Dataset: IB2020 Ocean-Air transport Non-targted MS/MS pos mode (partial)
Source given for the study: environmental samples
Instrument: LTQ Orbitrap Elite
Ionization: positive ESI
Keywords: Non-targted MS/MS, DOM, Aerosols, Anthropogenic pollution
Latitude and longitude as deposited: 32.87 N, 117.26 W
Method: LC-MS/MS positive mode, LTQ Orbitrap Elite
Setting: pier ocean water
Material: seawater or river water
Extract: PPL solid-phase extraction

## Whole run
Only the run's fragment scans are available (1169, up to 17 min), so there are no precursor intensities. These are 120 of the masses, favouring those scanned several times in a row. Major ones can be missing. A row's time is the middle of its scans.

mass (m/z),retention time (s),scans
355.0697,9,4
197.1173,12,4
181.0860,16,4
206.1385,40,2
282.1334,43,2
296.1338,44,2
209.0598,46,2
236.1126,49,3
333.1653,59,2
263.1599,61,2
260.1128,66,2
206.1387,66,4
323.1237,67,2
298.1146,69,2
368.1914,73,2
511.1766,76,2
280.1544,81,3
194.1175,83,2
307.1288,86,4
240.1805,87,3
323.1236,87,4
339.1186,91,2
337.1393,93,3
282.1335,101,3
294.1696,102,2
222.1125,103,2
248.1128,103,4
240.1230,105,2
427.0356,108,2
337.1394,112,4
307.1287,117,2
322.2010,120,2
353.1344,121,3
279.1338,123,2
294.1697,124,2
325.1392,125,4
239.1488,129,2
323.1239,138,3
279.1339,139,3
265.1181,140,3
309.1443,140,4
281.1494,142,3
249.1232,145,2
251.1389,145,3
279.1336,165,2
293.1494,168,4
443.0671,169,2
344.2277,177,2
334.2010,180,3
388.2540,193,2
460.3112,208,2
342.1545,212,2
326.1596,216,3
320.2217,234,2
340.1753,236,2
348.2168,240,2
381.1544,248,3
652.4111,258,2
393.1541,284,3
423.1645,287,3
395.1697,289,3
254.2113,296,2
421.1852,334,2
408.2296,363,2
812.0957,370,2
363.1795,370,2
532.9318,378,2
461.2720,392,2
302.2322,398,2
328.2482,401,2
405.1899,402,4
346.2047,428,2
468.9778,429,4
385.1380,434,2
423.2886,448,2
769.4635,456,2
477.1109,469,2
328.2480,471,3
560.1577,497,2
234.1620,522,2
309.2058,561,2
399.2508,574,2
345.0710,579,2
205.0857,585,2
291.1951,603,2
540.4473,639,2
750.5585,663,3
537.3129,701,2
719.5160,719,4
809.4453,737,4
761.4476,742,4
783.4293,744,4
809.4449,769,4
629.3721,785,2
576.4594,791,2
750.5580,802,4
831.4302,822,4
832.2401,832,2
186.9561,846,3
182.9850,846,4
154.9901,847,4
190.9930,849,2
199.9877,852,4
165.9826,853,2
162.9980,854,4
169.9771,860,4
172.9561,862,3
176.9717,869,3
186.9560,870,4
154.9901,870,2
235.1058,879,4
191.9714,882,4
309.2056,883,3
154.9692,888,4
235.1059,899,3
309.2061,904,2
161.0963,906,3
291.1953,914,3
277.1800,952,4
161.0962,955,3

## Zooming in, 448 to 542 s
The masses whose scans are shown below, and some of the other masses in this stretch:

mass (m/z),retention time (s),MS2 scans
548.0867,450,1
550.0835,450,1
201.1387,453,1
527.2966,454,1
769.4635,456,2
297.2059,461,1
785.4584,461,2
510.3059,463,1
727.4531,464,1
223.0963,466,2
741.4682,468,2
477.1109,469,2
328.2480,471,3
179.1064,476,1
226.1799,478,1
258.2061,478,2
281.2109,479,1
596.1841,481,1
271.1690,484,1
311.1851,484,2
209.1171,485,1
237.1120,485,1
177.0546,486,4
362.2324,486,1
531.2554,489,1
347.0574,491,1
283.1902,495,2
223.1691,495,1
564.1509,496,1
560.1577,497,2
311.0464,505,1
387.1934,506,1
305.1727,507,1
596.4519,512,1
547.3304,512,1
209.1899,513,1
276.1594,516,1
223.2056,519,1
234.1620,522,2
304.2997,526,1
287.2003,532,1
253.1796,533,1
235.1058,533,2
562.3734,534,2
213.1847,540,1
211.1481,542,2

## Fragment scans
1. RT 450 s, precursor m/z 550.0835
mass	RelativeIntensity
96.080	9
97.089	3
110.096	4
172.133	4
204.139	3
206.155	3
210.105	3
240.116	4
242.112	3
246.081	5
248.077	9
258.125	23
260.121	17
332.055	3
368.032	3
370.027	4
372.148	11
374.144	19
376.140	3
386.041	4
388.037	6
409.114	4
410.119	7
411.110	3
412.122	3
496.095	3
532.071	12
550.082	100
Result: Losses from the precursor: H2O to 532.071. Fragments with one fitting formula: 172.133 C9H18NO2+, 110.096 C7H12N+, 96.080 C6H10N+.

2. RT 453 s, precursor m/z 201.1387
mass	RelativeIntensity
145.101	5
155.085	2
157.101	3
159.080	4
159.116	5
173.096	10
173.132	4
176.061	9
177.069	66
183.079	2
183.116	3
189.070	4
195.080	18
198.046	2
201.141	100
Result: Ion formula probably C13H17N2+. The call may need more than this one scan.

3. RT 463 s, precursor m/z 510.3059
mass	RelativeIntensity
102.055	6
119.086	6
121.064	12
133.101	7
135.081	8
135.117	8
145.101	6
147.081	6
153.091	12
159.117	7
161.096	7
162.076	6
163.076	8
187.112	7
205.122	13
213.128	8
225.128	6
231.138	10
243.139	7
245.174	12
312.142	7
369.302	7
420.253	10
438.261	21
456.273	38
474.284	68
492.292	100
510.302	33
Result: Ion C27H44NO8+, likely [M+H]+ of C27H43NO8; structure open.
Peaks: 510.302 precursor | 492.292 C27H42NO7+ (H2O lost) | 474.284 C27H40NO6+ (2 H2O lost) | 456.273 C27H38NO5+ (3 H2O lost) | 438.261 C27H36NO4+ | 420.253 C27H34NO3+ | 312.142 C15H22NO6+ | 245.174 C13H25O4+ | 231.138 C15H19O2+ | 205.122 C13H17O2+ | 163.076 C10H11O2+ | 162.076 C6H12NO4+ | 161.096 C11H13O+ | 153.091 C9H13O2+ | 145.101 C11H13+ | 135.117 C10H15+ | 135.081 C9H11O+ | 133.101 C10H13+ | 121.064 C8H9O+ | 119.086 C9H11+ | 102.055 C4H8NO2+
Structure candidates for C27H43NO8 [M+H]+, most likely first: Veracevine, CC1CCC2N(C1)CC1C3(O)CC45OC6(O)C(O)CCC4(C)C6CCC5C3(O)CC(O)C1(O)C2(C)O (0.21) | CC1CCC2N(C1)CC1C(C(O)C(O)C3(O)C1CC14OC5(O)C(O)CCC1(C)C5CC(O)C34)C2(C)O (0.09) | CC1CCC2N(C1)CC1C(C(O)C(O)C3(O)C1CCC14OC5(O)C(O)CCC1C5CC(O)C43)C2(C)O (0.03) | none of these (0.67)

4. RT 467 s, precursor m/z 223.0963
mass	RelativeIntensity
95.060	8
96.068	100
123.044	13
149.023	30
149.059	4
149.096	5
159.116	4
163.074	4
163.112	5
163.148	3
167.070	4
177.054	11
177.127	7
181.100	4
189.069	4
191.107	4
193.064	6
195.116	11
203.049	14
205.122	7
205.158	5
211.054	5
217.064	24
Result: The ion is C12H15O4+. A better scan would help confirm this.

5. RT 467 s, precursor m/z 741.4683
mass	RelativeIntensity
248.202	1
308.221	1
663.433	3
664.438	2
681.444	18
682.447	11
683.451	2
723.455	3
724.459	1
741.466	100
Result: Losses from the precursor: H2O to 723.455, C2H4O2 to 681.444.

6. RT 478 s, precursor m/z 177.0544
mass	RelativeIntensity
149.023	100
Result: [M+H-H2O]+ of C10H10O4; best candidate, uncertain: Monoethyl phthalate, CCOC(=O)c1ccccc1C(=O)O.
Peaks: 149.023 C8H5O3+ (C2H4 lost)
Structure candidates for C10H10O4 [M+H-H2O]+, most likely first: Monoethyl phthalate, CCOC(=O)c1ccccc1C(=O)O (0.64) | none of these (0.36)

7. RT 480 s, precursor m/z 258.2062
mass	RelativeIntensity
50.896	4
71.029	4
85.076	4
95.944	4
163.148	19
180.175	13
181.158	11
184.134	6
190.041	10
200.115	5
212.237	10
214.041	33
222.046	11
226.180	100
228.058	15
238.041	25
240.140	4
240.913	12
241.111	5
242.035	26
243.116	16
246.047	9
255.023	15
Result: Ion formula probably C14H28NO3+. A better scan would help confirm this.

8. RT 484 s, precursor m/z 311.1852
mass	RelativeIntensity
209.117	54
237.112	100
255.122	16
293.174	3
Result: Ion C17H27O5+, likely [M+H]+ of C17H26O5; structure open.
Peaks: 255.122 C13H19O5+ (C4H8 lost) | 237.112 C13H17O4+ (C4H10O lost) | 209.117 C12H17O3+

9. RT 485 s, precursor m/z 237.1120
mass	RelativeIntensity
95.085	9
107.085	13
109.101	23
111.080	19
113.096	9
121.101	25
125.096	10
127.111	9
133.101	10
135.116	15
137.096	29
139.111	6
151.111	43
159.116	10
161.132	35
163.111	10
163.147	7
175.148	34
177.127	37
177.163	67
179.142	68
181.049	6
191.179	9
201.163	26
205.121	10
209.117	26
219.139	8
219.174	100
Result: The ion is C13H17O4+.

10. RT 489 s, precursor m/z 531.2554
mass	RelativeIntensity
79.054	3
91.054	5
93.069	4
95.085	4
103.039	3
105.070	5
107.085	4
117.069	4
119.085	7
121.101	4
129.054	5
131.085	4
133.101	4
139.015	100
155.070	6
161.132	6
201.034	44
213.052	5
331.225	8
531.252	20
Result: Fragments with one fitting formula: 161.132 C12H17+, 155.070 C8H11O3+, 129.054 C6H9O3+, 119.085 C9H11+, 91.054 C7H7+.

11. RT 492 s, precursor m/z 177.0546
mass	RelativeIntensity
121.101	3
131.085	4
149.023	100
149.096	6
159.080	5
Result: [M+H-H2O]+ of C10H10O4; best candidate, uncertain: Monoethyl phthalate, CCOC(=O)c1ccccc1C(=O)O.
Peaks: 149.023 C8H5O3+ (C2H4 lost)
Structure candidates for C10H10O4 [M+H-H2O]+, most likely first: Monoethyl phthalate, CCOC(=O)c1ccccc1C(=O)O (0.65) | none of these (0.35)

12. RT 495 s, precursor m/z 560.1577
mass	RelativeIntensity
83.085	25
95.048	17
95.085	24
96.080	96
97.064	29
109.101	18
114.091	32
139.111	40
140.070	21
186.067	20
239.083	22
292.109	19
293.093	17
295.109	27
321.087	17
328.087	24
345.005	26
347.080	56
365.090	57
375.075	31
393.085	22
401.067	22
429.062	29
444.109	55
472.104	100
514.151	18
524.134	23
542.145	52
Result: Losses from the precursor: H2O to 542.145, 2 H2O to 524.134, CH2O2 to 514.151. Tentative formulas, best first: C21H31NNaO15+, score 0.66; C16H35NO18P+, score 0.16; C30H27ClN3O6+, score 0.08. Top candidate: [M+Na]+ of C21H31NO15. Under C21H31NNaO15+: fragments: 542.145 C21H29NNaO14+, 514.151 C20H29NNaO13+, 472.104 C17H23NNaO13+, 444.109 C16H23NNaO12+, 429.062 C15H18NaO13+, 401.067 C14H18NaO12+, 393.085 C11H21O15+, 375.075 C11H19O14+, 365.090 C10H21O14+, 347.080 C10H19O13+, 345.005 C10H10NaO12+, 328.087 C10H18NO11+, 140.070 C7H10NO2+, 139.111 C9H15O+, 114.091 C6H12NO+, 109.101 C8H13+, 97.064 C6H9O+, 96.080 C6H10N+, 95.085 C7H11+, 95.048 C6H7O+, 83.085 C6H11+.

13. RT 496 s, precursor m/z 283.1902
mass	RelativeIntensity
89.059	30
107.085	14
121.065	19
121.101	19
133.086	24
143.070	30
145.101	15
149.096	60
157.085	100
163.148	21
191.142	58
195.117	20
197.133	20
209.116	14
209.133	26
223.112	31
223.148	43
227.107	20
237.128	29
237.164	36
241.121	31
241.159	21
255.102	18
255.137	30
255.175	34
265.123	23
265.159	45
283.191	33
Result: Ion C16H27O4+, likely [M+H]+ of C16H26O4; structure open.
Peaks: 283.191 precursor | 209.116 C12H17O3+ (C4H10O lost) | 197.133 C15H17+ | 191.142 C13H19O+ (C3H8O3 lost) | 163.148 C12H19+ | 157.085 C8H13O3+ | 149.096 C10H13O+ | 145.101 C11H13+ | 143.070 C7H11O3+ | 121.101 C9H13+ | 121.065 C8H9O+ | 107.085 C8H11+
Structure candidates for C16H26O4 [M+H]+, most likely first: COC(C)CC(=O)C1=C(C)C(OC(C)=O)CCC1(C)C (0.38) | CCOC1C(O)C2(C(C)C)CCC1(C)C1C(=O)OCC12 (0.03) | none of these (0.59)

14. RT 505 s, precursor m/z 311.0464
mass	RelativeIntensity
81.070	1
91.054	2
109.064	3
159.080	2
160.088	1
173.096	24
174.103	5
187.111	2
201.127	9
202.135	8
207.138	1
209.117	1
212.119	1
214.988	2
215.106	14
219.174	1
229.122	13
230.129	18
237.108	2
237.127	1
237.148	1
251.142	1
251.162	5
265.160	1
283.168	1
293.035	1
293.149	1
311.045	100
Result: Fragments with one fitting formula: 109.064 C7H9O+, 91.054 C7H7+.

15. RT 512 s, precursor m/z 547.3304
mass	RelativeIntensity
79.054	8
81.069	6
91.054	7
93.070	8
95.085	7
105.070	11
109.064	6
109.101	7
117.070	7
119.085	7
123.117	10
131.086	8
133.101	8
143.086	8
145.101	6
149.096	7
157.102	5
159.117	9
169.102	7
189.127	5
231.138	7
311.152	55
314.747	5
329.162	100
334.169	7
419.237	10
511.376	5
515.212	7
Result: Fragments with one fitting formula: 145.101 C11H13+, 133.101 C10H13+, 119.085 C9H11+, 109.101 C8H13+, 109.064 C7H9O+, 105.070 C8H9+, 95.085 C7H11+, 93.070 C7H9+, 81.069 C6H9+, 79.054 C6H7+.

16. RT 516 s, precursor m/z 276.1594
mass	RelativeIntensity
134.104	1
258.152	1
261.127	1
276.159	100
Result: Ion formula probably C16H22NO3+. Another ion of the same compound would help confirm this.

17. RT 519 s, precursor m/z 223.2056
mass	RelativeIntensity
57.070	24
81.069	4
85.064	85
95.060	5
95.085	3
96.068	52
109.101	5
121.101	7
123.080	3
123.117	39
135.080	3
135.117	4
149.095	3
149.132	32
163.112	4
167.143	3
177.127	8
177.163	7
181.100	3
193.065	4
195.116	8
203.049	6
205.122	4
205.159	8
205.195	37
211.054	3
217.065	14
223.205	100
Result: Ion C15H27O+, likely [M+H]+ of C15H26O; structure open.
Peaks: 223.205 precursor | 205.195 C15H25+ (H2O lost) | 177.163 C13H21+ (C2H6O lost) | 149.132 C11H17+ (C4H10O lost) | 135.117 C10H15+ (C5H12O lost) | 123.117 C9H15+ | 121.101 C9H13+ | 109.101 C8H13+ | 85.064 C5H9O+ | 81.069 C6H9+ | 57.070 C4H9+

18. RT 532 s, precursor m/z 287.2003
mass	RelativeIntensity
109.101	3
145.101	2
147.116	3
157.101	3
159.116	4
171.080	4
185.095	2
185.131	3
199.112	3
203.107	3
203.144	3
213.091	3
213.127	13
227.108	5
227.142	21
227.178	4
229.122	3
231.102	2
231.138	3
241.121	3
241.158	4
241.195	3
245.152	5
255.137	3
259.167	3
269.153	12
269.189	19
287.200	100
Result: Ion C19H27O2+, likely [M+H]+ of C19H26O2; structure open. A better scan would help confirm this.
Peaks: 287.200 precursor | 269.189 C19H25O+ (H2O lost) | 245.152 C16H21O2+ (C3H6 lost) | 241.195 C18H25+ (CH2O2 lost) | 241.158 C17H21O+ (C2H6O lost) | 229.122 C15H17O2+ (C4H10 lost) | 227.178 C17H23+ (C2H4O2 lost) | 227.142 C16H19O+ (C3H8O lost) | 213.127 C15H17O+ (C4H10O lost) | 203.107 C13H15O2+ (C6H12 lost) | 185.131 C14H17+ | 185.095 C13H13O+ | 171.080 C12H11O+ | 159.116 C12H15+ | 157.101 C12H13+ | 147.116 C11H15+ | 145.101 C11H13+ | 109.101 C8H13+
Structure candidates for C19H26O2 [M+H]+, most likely first: 19-Nor-4-hydroxyabieta-8,11,13-trien-7-one, CC(C)c1ccc2c(c1)C(=O)CC1C(C)(O)CCCC21C (0.14) | none of these (0.86)

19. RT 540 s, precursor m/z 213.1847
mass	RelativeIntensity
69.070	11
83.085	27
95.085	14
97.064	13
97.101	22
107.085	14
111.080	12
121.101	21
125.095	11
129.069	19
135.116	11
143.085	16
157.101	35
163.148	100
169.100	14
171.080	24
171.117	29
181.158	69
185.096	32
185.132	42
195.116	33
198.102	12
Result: A weak lead: FA 12:1 methyl ester, C13H24O2, [M+H]+.
Peaks: 181.158 C12H21O+ (CH4O lost) | 163.148 C12H19+ | 135.116 C10H15+ | 125.095 C8H13O+ (C5H12O lost) | 111.080 C7H11O+ | 107.085 C8H11+ | 97.101 C7H13+ | 97.064 C6H9O+ | 95.085 C7H11+ | 83.085 C6H11+ | 69.070 C5H9+

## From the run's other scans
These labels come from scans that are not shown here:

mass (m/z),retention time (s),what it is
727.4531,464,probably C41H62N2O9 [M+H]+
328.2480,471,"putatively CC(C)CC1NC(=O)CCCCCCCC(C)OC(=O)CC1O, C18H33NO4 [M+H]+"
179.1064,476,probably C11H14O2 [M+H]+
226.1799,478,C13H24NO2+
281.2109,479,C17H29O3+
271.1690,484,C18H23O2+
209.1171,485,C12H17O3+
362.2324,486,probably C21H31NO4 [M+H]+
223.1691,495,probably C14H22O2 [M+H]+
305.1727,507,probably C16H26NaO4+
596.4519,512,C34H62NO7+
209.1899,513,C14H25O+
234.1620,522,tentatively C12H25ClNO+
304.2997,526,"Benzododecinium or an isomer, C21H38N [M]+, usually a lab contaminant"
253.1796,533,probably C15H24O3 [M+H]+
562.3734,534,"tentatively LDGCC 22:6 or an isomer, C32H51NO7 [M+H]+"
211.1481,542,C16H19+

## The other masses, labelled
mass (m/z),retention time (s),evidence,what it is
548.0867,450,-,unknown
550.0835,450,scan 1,unknown
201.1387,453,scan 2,tentatively C13H17N2+
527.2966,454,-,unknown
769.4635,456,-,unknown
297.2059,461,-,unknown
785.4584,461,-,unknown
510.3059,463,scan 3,probably C27H43NO8 [M+H]+
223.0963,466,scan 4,probably C12H15O4+
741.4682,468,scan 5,unknown
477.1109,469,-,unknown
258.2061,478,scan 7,tentatively C14H28NO3+
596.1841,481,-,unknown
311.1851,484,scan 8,probably C17H26O5 [M+H]+
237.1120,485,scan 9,probably C13H17O4+
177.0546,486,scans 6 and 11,"tentatively Monoethyl phthalate, C10H10O4 [M+H-H2O]+, usually a lab contaminant"
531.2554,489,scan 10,unknown
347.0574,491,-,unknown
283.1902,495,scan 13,probably C16H26O4 [M+H]+
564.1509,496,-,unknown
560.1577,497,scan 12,unknown
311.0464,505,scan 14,unknown
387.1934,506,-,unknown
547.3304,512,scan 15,unknown
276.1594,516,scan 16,tentatively C16H22NO3+
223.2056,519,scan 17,probably C15H26O [M+H]+
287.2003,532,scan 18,probably C19H26O2 [M+H]+
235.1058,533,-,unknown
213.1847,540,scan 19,"tentatively FA 12:1 methyl ester, C13H24O2 [M+H]+"